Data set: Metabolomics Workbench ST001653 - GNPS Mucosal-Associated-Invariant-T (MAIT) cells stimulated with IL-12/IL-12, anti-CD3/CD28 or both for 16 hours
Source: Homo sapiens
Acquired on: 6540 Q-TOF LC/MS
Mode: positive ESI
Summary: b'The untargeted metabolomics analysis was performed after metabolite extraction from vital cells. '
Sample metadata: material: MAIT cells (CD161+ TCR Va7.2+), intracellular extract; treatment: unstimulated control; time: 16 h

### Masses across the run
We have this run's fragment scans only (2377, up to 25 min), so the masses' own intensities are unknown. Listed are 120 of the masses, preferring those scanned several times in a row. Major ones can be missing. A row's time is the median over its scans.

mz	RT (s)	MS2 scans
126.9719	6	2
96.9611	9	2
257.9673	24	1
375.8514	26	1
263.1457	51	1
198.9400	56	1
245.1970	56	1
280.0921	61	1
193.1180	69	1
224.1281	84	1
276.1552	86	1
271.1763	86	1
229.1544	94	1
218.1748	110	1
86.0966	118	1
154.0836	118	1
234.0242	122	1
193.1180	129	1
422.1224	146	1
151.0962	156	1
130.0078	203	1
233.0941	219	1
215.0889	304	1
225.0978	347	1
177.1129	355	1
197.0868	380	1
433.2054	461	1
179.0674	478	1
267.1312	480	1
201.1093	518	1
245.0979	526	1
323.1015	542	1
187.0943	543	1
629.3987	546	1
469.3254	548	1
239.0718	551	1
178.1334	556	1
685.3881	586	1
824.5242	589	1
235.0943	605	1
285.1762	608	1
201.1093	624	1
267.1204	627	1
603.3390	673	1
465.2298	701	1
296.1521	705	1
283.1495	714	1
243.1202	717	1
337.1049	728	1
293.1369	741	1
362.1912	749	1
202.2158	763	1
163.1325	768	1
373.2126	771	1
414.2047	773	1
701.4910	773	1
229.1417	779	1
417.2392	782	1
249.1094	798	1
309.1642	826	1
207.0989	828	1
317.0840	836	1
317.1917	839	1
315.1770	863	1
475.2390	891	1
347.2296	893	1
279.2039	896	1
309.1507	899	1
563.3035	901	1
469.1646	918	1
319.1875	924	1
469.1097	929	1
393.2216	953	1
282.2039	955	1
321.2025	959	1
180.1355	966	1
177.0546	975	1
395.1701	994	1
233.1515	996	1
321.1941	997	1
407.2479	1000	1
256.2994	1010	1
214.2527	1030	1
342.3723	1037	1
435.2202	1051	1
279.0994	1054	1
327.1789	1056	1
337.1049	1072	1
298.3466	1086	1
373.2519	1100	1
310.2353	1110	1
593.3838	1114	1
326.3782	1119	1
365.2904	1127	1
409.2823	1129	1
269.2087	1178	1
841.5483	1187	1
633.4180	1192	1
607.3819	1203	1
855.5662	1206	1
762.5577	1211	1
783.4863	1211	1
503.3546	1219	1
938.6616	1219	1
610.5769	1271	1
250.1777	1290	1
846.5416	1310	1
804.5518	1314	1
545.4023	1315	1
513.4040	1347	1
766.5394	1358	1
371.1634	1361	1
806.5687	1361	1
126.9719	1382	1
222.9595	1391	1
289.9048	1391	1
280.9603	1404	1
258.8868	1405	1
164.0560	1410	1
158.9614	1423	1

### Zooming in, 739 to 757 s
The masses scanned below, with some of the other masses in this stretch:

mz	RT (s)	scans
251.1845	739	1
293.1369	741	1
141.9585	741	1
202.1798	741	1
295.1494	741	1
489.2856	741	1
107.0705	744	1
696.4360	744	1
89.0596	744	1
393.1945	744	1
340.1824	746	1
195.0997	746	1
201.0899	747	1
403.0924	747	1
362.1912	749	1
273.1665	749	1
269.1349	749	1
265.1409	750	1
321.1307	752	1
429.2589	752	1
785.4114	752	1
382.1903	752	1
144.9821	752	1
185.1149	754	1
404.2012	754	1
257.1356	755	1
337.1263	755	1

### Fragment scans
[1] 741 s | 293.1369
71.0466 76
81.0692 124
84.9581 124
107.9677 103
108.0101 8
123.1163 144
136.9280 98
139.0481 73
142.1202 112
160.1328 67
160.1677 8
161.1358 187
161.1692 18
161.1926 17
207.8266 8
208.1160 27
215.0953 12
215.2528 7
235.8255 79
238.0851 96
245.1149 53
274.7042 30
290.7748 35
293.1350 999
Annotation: Fragments with one fitting formula: 123.1163 C9H15+, 81.0692 C6H9+.

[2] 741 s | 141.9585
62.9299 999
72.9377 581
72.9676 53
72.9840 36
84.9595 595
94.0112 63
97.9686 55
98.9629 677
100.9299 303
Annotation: Likely inorganic or metal-containing ion. (p = 0.80)

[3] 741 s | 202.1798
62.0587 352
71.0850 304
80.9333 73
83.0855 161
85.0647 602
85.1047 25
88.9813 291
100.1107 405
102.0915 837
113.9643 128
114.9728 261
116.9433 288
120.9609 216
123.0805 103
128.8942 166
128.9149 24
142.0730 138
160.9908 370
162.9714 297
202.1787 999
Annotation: Fragment formulas: 102.0915 C5H12NO+, 85.0647 C5H9O+. Ion formula C11H24NO2+; adduct and structure open.

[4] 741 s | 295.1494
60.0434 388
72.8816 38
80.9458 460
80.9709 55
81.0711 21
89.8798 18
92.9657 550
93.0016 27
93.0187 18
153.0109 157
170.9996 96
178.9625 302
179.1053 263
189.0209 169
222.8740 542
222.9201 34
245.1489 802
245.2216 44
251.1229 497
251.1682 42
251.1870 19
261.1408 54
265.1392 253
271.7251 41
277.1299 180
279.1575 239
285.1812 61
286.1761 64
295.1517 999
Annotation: Losses from the precursor: CH2O to 265.1392. Fragments with one fitting formula: 60.0434 C2H6NO+.

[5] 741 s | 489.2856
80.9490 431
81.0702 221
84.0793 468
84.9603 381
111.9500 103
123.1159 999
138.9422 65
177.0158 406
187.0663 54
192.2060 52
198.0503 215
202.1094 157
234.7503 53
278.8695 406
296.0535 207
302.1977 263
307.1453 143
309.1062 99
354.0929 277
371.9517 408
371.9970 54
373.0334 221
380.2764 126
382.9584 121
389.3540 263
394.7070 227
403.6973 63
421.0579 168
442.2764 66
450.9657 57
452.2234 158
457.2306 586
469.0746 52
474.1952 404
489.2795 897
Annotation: Fragments with one fitting formula: 123.1159 C9H15+, 81.0702 C6H9+.

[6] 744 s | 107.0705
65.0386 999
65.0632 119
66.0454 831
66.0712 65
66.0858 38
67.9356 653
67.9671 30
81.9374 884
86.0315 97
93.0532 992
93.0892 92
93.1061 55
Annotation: Tentative composition C4H11O3+. This scan alone may not settle the call. Much of the strong signal is not assigned to this ion.

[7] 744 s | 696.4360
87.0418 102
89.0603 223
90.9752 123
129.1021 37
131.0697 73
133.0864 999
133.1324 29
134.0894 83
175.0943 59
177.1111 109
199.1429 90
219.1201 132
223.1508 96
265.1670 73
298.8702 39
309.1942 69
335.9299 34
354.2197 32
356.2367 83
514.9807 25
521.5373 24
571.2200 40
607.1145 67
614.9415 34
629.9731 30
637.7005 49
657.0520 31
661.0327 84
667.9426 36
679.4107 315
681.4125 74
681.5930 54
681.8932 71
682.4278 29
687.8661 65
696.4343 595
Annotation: Losses from the precursor: NH3 to 679.4107. [M+NH4]+ of C30H62O16, probably HO-PEG15-OH, OCCOCCOCCOCCOCCOCCOCCOCCOCCOCCOCCOCCOCCOCCOCCO. (p = 0.85). Likely class: Organooxygen compounds.
Possible structures for C30H62O16 [M+NH4]+ (probability): HO-PEG15-OH, OCCOCCOCCOCCOCCOCCOCCOCCOCCOCCOCCOCCOCCOCCOCCO: 85%; not listed: 15%

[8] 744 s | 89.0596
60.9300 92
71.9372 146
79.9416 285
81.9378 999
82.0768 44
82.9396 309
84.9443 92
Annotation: Tentative composition C4H9O2+. This ion alone may not settle the call. Much of the strong signal is not assigned to this ion.

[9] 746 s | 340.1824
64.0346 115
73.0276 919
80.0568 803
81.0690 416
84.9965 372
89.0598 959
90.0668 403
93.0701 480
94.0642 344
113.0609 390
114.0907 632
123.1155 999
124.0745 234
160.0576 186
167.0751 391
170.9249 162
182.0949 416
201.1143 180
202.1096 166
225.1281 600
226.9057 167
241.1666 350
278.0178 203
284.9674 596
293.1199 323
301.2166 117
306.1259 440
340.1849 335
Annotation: Fragments with one fitting formula: 94.0642 C6H8N+, 93.0701 C7H9+, 89.0598 C4H9O2+, 81.0690 C6H9+, 73.0276 C3H5O2+. Commonly read as 89.0598 (polyethylene glycol unit), though other structures fit.

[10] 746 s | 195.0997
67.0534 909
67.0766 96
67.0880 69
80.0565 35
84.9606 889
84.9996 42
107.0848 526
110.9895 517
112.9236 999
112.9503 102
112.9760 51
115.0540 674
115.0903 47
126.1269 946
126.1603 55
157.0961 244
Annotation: Fragments with one fitting formula: 107.0848 C8H11+, 67.0534 C5H7+.

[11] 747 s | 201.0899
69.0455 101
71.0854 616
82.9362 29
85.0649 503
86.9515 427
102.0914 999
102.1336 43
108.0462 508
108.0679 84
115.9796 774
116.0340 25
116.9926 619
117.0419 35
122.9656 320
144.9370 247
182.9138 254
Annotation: Fragments with one fitting formula: 85.0649 C5H9O+, 71.0854 C5H11+, 69.0455 C3H5N2+.

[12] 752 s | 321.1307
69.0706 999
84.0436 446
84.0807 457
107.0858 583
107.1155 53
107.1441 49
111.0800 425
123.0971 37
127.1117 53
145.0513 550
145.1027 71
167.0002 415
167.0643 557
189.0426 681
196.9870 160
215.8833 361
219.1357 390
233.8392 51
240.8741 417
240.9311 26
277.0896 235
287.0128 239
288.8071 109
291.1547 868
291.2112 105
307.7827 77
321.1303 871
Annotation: Fragments with one fitting formula: 107.0858 C8H11+, 84.0807 C5H10N+, 84.0436 C4H6NO+, 69.0706 C5H9+. Commonly read as 84.0807 (lysine or pipecolate immonium), 84.0436 (glutamate or glutamine fragment), though other structures fit.

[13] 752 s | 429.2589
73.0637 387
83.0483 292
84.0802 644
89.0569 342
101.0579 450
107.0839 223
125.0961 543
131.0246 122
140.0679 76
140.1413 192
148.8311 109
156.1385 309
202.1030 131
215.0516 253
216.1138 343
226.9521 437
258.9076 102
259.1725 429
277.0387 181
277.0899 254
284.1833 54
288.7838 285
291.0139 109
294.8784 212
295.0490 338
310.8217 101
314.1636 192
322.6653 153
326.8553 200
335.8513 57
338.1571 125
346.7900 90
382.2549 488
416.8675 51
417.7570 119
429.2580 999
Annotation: Fragments with one fitting formula: 156.1385 C9H18NO+, 84.0802 C5H10N+. Commonly read as 84.0802 (lysine or pipecolate immonium), though other structures fit.

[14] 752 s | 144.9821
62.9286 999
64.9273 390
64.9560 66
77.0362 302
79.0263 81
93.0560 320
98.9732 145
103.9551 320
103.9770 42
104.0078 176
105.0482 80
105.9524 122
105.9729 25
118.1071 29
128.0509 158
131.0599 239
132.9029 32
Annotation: Likely inorganic or metal-containing ion. This scan alone may not settle the call. (p = 0.78)

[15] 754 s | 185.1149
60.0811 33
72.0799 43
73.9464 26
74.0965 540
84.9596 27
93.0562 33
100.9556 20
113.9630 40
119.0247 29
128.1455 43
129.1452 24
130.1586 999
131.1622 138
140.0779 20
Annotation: Fragments with one fitting formula: 74.0965 C4H12N+.

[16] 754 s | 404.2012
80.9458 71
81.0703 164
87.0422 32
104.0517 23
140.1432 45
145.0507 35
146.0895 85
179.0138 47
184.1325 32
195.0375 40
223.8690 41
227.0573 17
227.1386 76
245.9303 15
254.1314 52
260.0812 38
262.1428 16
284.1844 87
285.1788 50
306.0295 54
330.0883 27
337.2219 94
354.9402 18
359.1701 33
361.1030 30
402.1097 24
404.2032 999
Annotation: Fragments with one fitting formula: 140.1432 C9H18N+, 81.0703 C6H9+.

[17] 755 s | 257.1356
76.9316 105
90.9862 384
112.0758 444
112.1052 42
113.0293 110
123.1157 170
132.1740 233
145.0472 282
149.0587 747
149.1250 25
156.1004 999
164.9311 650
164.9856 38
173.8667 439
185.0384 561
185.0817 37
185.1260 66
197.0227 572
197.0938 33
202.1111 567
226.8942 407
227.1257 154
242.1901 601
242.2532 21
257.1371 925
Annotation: Losses from the precursor: CH2O to 227.1257. Fragments with one fitting formula: 112.0758 C6H10NO+.

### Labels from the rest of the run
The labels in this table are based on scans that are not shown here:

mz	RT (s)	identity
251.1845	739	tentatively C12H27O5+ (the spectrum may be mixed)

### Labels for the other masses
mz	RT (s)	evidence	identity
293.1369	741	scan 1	unassigned
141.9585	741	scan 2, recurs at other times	probably an inorganic or metal-containing ion (perhaps background, or a peak's tail)
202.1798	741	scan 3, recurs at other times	probably C11H24NO2+ (perhaps background, or a peak's tail)
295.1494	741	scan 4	unassigned
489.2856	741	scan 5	unassigned
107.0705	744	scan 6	tentatively C4H11O3+ (the spectrum may be mixed)
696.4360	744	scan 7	likely HO-PEG15-OH, C30H62O16 [M+NH4]+, usually a lab contaminant
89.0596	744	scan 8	tentatively C4H9O2+ (the spectrum may be mixed)
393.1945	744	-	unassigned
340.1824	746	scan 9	unassigned
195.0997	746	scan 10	unassigned
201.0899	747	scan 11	unassigned
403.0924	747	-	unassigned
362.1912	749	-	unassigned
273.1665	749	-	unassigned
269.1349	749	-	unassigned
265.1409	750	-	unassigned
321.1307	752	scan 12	unassigned
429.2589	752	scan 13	unassigned
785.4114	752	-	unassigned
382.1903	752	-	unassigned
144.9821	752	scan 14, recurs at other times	probably an inorganic or metal-containing ion (perhaps background, or a peak's tail)
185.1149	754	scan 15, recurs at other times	unassigned (perhaps background, or a peak's tail)
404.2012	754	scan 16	unassigned
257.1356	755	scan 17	unassigned
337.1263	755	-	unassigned